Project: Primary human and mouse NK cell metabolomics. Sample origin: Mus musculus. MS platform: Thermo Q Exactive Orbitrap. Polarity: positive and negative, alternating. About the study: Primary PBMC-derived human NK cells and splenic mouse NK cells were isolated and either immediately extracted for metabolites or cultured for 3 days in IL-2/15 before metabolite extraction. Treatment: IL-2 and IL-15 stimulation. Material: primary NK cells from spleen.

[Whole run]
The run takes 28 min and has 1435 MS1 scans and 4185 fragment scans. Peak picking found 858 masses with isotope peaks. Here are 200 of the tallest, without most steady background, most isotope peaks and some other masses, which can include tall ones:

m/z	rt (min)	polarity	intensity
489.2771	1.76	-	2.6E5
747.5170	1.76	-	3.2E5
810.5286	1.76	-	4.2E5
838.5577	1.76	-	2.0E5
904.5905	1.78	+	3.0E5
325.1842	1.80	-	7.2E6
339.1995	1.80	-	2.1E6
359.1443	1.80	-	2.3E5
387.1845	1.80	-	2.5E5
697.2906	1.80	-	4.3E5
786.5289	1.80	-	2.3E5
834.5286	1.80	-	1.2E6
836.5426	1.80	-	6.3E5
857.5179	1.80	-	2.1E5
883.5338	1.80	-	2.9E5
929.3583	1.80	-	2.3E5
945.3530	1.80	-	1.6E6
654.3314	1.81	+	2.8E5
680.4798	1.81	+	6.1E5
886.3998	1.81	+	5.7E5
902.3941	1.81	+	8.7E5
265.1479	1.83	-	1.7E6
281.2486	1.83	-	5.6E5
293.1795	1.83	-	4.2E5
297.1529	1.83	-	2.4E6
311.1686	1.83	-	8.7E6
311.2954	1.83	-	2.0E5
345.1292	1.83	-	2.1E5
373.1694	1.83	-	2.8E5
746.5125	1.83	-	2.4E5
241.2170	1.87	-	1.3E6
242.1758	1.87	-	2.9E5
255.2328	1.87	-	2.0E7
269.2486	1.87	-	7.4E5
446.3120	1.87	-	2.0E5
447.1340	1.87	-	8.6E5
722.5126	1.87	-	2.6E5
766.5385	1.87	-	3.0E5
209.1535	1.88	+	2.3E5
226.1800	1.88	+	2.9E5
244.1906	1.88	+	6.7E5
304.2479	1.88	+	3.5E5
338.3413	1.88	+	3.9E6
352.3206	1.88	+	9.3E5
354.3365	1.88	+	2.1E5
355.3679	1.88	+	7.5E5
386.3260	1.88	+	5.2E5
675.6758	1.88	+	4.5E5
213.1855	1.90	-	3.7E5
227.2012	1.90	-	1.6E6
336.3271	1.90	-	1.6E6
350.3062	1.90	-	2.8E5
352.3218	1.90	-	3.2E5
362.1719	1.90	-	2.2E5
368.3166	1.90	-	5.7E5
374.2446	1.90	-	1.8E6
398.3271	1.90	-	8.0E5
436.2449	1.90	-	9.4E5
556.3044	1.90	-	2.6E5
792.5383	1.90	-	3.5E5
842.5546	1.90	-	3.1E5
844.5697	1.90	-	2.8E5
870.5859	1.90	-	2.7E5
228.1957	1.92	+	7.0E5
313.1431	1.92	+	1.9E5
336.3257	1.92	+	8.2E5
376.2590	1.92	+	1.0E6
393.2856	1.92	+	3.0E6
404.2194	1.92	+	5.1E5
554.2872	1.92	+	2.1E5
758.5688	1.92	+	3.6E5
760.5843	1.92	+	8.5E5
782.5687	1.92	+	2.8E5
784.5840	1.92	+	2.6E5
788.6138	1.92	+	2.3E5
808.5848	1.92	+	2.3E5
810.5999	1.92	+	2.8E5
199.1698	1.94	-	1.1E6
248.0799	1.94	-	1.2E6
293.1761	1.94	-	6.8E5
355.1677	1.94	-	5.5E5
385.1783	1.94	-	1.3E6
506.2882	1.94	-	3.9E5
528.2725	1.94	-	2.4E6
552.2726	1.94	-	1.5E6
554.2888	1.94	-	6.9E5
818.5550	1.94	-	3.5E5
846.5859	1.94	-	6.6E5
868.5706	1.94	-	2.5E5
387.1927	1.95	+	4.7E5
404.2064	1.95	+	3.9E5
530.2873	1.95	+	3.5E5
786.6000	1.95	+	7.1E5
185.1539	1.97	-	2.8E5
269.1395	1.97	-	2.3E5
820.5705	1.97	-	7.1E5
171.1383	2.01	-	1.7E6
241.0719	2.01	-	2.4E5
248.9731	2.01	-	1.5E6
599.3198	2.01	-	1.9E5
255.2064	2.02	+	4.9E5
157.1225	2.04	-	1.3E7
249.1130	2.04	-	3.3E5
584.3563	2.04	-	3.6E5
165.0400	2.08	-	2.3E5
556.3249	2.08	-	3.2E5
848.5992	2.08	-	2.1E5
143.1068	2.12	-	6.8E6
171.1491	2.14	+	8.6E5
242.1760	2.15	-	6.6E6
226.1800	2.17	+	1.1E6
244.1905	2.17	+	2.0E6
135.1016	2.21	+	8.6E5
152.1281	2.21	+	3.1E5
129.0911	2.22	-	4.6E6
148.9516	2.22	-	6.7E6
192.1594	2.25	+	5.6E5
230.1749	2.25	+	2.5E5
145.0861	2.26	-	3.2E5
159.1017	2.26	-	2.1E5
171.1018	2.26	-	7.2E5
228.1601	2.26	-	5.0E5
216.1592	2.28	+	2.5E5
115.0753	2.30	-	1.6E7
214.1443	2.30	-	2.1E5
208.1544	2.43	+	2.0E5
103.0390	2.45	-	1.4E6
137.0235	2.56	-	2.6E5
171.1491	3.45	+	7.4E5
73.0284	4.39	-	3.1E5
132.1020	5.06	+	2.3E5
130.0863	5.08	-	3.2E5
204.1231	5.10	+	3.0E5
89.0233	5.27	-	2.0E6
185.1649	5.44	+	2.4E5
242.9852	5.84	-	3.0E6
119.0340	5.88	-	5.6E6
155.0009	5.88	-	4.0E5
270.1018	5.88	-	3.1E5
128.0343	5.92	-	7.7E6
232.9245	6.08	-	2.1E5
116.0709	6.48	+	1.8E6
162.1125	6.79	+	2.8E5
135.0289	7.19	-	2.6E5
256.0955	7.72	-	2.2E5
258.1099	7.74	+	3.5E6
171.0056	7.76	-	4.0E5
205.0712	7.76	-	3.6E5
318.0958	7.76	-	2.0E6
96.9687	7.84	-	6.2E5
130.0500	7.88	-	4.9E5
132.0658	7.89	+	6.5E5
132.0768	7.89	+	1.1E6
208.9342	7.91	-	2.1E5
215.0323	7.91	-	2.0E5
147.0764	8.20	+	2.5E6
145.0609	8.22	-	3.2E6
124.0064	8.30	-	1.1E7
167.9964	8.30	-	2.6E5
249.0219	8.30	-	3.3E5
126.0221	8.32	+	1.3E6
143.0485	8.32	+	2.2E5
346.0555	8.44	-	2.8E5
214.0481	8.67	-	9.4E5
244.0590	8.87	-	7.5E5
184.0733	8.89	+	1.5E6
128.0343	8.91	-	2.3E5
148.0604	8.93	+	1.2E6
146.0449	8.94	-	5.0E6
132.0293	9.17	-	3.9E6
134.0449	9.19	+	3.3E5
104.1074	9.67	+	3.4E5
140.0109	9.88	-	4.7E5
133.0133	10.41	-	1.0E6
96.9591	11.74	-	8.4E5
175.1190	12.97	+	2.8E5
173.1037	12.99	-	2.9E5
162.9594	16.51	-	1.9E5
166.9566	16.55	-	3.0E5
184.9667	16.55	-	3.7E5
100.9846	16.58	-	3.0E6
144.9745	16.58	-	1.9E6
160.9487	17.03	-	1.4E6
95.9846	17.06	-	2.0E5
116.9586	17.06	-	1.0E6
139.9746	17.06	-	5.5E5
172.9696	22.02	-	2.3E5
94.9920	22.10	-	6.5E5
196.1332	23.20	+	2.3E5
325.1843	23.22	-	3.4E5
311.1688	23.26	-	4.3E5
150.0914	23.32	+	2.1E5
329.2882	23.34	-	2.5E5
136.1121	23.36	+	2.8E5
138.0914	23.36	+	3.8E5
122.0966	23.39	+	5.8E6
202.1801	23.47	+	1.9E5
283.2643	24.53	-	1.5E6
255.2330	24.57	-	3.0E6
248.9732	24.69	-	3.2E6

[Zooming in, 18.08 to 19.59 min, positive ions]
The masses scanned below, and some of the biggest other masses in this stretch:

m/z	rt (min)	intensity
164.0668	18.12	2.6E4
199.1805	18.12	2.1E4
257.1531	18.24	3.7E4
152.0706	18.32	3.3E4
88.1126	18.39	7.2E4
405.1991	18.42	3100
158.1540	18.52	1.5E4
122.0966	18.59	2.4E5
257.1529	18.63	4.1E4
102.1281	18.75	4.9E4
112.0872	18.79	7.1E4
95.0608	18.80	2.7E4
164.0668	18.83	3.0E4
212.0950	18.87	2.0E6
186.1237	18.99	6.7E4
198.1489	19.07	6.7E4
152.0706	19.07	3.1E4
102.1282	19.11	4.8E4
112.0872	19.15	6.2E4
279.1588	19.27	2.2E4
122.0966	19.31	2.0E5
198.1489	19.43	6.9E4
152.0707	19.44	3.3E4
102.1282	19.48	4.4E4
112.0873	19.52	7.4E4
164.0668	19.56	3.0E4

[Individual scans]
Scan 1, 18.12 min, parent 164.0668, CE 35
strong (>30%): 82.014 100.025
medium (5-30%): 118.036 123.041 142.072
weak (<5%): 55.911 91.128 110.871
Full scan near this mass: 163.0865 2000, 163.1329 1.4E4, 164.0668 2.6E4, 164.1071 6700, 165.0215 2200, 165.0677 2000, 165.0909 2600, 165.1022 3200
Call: Probably not a sample metabolite as such: magnesium adduct ion, MgC6H10N3O+.

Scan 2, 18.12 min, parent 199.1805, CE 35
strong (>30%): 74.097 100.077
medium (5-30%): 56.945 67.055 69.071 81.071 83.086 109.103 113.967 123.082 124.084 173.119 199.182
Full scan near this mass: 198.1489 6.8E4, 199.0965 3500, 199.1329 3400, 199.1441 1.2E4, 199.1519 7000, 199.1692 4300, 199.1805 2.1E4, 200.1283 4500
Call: Likely formula C11H22N2O ([M+H]+, ion C11H23N2O+). Class: Organic carbonic acids and derivatives. The spectrum may be mixed.
Possible structures for C11H22N2O [M+H]+ (probability):
  3-cyclohexyl-1,1-diethylurea, CCN(CC)C(=O)NC1CCCCC1 0.20
  something else 0.80
Peaks:
  67.055: C5H7+
  69.071: C5H9+
  74.097: C4H12N+
  81.071: C6H9+
  83.086: C6H11+
  100.077: C5H10NO+ loss of C6H13N
  109.103: C8H13+ loss of C3H10N2O
  199.182: precursor

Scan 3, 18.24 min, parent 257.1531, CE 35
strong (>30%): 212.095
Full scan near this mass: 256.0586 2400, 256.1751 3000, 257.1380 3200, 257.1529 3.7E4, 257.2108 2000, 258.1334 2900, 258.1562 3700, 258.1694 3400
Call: Best ion formula, uncertain: C12H21N2O4+. Another ion of the same compound would help confirm this. Some main peaks are unassigned, so the spectrum may be mixed.

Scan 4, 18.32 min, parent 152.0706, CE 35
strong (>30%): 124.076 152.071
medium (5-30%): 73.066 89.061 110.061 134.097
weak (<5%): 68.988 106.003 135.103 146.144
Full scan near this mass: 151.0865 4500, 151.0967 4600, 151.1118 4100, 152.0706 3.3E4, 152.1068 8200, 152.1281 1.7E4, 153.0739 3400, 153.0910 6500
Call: Composition C8H10NO2+; not identified further.

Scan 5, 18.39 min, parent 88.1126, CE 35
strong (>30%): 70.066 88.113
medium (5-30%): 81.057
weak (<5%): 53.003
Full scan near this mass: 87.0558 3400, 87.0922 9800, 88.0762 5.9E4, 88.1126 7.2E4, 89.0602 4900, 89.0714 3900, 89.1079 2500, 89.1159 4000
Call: Best ion formula, uncertain: C5H14N+.

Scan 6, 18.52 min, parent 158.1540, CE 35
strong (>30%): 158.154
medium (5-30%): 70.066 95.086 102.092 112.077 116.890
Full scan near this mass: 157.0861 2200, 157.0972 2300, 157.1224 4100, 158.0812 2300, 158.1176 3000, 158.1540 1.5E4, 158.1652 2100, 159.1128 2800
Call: Likely formula C9H19NO ([M+H]+, ion C9H20NO+).
Possible structures for C9H19NO [M+H]+ (probability):
  1-methoxy-N,5-dimethylhex-5-en-3-amine, C=C(C)CC(CCOC)NC 0.09
  N-(1-methoxypropan-2-yl)-3-methylbut-3-en-1-amine, C=C(C)CCNC(C)COC 0.03
  something else 0.88
Peaks:
  70.066: C4H8N+ loss of C5H12O
  95.086: C7H11+
  102.092: C5H12NO+ loss of C4H8
  158.154: precursor

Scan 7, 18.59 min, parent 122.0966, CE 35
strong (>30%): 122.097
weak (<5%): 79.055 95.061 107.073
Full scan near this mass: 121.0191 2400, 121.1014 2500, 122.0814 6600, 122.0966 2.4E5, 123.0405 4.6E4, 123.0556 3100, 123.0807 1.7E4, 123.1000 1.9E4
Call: Likely formula C8H11N ([M+H]+, ion C8H12N+).
Peaks:
  79.055: C6H7+ loss of C2H5N
  122.097: precursor

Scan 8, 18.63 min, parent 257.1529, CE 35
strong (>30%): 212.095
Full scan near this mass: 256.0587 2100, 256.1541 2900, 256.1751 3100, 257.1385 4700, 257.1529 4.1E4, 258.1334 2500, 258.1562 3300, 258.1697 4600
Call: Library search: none. Formula: undetermined. Mass differences fit C2H7N to 212.095.

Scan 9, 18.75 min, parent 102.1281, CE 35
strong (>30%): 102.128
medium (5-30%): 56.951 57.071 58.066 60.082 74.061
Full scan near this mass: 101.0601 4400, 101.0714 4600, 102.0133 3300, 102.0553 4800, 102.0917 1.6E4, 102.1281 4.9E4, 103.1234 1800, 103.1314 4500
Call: Composition C6H16N+; not identified further. Class: Organonitrogen compounds.
Peaks:
  57.071: C4H9+ loss of C2H7N
  58.066: C3H8N+ loss of C3H8
  60.082: C3H10N+ loss of C3H6
  102.128: precursor

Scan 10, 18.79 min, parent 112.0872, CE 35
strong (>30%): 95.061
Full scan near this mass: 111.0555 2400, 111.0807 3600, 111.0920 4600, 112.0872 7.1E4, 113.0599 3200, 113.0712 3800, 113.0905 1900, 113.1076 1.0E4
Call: Histamine, NCCc1c[nH]cn1 or a close isomer (C5H9N3, [M+H]+). Class: Organonitrogen compounds.
Possible structures for C5H9N3 [M+H]+ (probability):
  Histamine, NCCc1c[nH]cn1 0.48
  something else 0.52
Peaks:
  95.061: C5H7N2+ loss of NH3

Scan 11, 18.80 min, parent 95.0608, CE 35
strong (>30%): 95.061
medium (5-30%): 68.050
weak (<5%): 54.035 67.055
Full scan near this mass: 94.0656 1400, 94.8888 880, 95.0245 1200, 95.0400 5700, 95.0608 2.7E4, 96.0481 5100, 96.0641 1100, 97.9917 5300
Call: Likely formula C5H6N2 ([M+H]+, ion C5H7N2+).
Possible structures for C5H6N2 [M+H]+ (probability):
  Glutaronitrile, N#CCCCC#N 0.08
  2-methylpyrazine, Cc1cnccn1 0.07
  something else 0.85
Peaks:
  54.035: C3H4N+ loss of C2H3N
  68.050: C4H6N+ loss of HCN
  95.061: precursor

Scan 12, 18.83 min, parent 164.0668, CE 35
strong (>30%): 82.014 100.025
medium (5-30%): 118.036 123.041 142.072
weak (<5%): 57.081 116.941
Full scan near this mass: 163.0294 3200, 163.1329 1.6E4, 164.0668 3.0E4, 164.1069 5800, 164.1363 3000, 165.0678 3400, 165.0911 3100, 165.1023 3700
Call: Probably not a sample metabolite as such: magnesium adduct ion, MgC6H10N3O+.

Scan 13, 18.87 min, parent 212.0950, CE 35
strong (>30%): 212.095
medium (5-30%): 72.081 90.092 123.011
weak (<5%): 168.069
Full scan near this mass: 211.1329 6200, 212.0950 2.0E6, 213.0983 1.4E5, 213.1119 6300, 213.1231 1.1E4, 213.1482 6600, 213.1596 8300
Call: Composition C7H18NO4S+; not identified further. Class: Organic sulfonic acids and derivatives.
Peaks:
  72.081: C4H10N+
  90.092: C4H12NO+
  123.011: C3H7O3S+ loss of C4H11NO
  168.069: C5H14NO3S+ loss of C2H4O
  212.095: precursor

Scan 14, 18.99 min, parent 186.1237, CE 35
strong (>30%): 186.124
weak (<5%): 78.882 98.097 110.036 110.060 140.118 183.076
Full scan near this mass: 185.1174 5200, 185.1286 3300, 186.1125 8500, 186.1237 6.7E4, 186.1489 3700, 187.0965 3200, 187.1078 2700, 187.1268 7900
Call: Best ion formula, uncertain: C8H16N3O2+. The call may need more than this one scan.
Peaks:
  98.097: C6H12N+ loss of C2H4N2O2
  110.060: C6H8NO+ loss of C2H8N2O
  140.118: C7H14N3+ loss of CH2O2
  186.124: precursor

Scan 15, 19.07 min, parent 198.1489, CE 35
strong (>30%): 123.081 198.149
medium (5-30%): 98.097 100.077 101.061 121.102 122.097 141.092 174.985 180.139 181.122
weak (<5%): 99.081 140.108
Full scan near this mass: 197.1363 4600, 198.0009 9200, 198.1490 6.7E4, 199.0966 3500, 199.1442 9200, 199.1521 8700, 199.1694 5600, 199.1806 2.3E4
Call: Composition C11H20NO2+; not identified further.
Peaks:
  98.097: C6H12N+
  100.077: C5H10NO+ loss of C6H10O
  101.061: C5H9O2+ loss of C6H11N
  121.102: C9H13+ loss of C2H7NO2
  122.097: C8H12N+ loss of C3H8O2
  123.081: C8H11O+ loss of C3H9NO
  141.092: C8H13O2+ loss of C3H7N
  180.139: C11H18NO+ loss of H2O
  181.122: C11H17O2+ loss of NH3
  198.149: precursor

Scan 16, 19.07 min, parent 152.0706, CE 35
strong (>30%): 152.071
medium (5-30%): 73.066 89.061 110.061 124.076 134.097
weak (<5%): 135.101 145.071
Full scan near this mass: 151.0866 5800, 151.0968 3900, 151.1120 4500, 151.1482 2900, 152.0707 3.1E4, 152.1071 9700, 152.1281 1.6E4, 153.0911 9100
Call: Composition C8H10NO2+; not identified further.

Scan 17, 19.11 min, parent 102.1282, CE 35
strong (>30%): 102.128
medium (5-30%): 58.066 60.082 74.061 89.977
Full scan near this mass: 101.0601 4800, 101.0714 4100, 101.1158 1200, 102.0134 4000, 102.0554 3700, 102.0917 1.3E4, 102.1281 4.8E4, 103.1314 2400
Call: Composition C6H16N+; not identified further. Class: Organonitrogen compounds.
Peaks:
  58.066: C3H8N+ loss of C3H8
  60.082: C3H10N+ loss of C3H6
  102.128: precursor

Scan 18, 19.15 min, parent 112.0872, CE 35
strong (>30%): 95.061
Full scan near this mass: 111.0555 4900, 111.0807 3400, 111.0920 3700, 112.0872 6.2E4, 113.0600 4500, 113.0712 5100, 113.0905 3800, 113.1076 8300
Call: Likely formula C5H9N3 ([M+H]+, ion C5H10N3+).
Possible structures for C5H9N3 [M+H]+ (probability):
  Histamine, NCCc1c[nH]cn1 0.15
  something else 0.85
Peaks:
  95.061: C5H7N2+ loss of NH3

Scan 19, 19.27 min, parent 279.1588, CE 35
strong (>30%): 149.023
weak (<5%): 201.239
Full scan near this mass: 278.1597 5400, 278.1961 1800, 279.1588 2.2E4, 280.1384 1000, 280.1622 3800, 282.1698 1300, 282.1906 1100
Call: Composition C16H23O4+; not identified further. Class: Benzene and substituted derivatives.
Peaks:
  149.023: C8H5O3+

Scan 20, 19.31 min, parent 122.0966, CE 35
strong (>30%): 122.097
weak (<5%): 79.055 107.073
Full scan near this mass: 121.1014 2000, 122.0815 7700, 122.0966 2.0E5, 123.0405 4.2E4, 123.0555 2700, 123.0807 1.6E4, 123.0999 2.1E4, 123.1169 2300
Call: Best ion formula, uncertain: C8H12N+. Possibly formed in the source.
Peaks:
  79.055: C6H7+ loss of C2H5N
  122.097: precursor

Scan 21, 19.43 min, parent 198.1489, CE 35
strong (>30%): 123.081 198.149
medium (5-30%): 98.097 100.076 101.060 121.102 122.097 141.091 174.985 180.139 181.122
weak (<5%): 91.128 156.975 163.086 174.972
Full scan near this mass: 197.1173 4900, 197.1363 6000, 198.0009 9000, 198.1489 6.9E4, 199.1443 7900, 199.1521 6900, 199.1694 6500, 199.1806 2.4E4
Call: Composition C11H20NO2+; not identified further.
Peaks:
  98.097: C6H12N+
  100.076: C5H10NO+ loss of C6H10O
  101.060: C5H9O2+ loss of C6H11N
  121.102: C9H13+ loss of C2H7NO2
  122.097: C8H12N+ loss of C3H8O2
  123.081: C8H11O+ loss of C3H9NO
  141.091: C8H13O2+ loss of C3H7N
  180.139: C11H18NO+ loss of H2O
  181.122: C11H17O2+ loss of NH3
  198.149: precursor

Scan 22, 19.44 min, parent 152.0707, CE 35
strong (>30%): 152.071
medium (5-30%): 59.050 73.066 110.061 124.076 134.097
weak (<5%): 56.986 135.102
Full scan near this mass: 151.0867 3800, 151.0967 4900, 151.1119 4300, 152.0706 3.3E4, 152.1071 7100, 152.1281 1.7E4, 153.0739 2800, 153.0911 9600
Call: Composition C8H10NO2+; not identified further.
Possible structures for C8H9NO2 [M+H]+ (probability):
  Acetaminophen, CC(=O)Nc1ccc(O)cc1 0.12
  something else 0.88
Peaks:
  59.050: C3H7O+ loss of C5H3NO
  110.061: C6H8NO+ loss of C2H2O
  124.076: C7H10NO+ loss of CO
  152.071: precursor

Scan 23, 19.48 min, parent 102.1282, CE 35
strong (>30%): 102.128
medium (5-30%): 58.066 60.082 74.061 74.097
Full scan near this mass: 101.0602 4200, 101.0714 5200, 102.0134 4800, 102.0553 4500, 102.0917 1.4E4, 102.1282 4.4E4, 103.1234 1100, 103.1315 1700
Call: Composition C6H16N+; not identified further. Class: Organonitrogen compounds.
Peaks:
  58.066: C3H8N+ loss of C3H8
  60.082: C3H10N+ loss of C3H6
  74.097: C4H12N+ loss of C2H4
  102.128: precursor

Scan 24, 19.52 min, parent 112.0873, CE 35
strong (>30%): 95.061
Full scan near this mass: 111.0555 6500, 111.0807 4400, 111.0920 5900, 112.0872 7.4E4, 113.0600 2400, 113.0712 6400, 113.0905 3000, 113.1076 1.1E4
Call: Histamine, NCCc1c[nH]cn1 or a close isomer (C5H9N3, [M+H]+). Class: Organonitrogen compounds.
Possible structures for C5H9N3 [M+H]+ (probability):
  Histamine, NCCc1c[nH]cn1 0.48
  something else 0.52
Peaks:
  95.061: C5H7N2+ loss of NH3

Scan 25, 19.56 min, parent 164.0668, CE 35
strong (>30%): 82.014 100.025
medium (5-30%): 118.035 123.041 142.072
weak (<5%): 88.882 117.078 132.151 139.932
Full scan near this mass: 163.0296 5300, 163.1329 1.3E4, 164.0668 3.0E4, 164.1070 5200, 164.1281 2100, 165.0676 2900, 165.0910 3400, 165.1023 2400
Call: Probably not a sample metabolite as such: magnesium adduct ion, MgC6H10N3O+.

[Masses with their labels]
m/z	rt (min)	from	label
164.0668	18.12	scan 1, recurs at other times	probably a magnesium adduct ion (perhaps background, or a peak's tail)
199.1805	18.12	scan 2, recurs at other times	probably C11H22N2O [M+H]+ (the spectrum may be mixed) (perhaps background, or a peak's tail)
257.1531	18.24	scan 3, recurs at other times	tentatively C12H21N2O4+ (the spectrum may be mixed) (perhaps background, or a peak's tail)
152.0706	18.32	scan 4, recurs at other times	probably C8H10NO2+ (perhaps background, or a peak's tail)
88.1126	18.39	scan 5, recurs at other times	tentatively C5H14N+ (perhaps background, or a peak's tail)
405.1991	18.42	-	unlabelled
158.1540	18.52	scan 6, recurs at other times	probably C9H19NO [M+H]+ (perhaps background, or a peak's tail)
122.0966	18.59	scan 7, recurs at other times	probably C8H11N [M+H]+ (perhaps background, or a peak's tail)
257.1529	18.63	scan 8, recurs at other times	unlabelled (perhaps background, or a peak's tail)
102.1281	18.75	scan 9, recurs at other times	C6H16N+ (perhaps background, or a peak's tail)
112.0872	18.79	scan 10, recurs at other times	Histamine or an isomer, C5H9N3 [M+H]+ (perhaps background, or a peak's tail)
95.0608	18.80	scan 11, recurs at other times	probably C5H6N2 [M+H]+ (perhaps background, or a peak's tail)
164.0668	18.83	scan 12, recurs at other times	probably a magnesium adduct ion (perhaps background, or a peak's tail)
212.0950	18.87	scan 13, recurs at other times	C7H18NO4S+ (perhaps background, or a peak's tail)
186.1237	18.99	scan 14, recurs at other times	tentatively C8H16N3O2+ (perhaps background, or a peak's tail)
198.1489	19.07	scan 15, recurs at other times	C11H20NO2+ (perhaps background, or a peak's tail)
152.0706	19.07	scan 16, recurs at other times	probably C8H10NO2+ (perhaps background, or a peak's tail)
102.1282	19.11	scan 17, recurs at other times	C6H16N+ (perhaps background, or a peak's tail)
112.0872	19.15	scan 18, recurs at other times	probably C5H9N3 [M+H]+ (perhaps background, or a peak's tail)
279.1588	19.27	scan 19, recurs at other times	C16H23O4+ (perhaps background, or a peak's tail)
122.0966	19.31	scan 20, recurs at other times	tentatively C8H12N+ (perhaps background, or a peak's tail)
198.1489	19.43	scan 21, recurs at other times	C11H20NO2+ (perhaps background, or a peak's tail)
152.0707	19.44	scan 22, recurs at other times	C8H10NO2+ (perhaps background, or a peak's tail)
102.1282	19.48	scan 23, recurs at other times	C6H16N+ (perhaps background, or a peak's tail)
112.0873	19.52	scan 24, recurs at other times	Histamine or an isomer, C5H9N3 [M+H]+ (perhaps background, or a peak's tail)
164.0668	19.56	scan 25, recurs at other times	probably a magnesium adduct ion (perhaps background, or a peak's tail)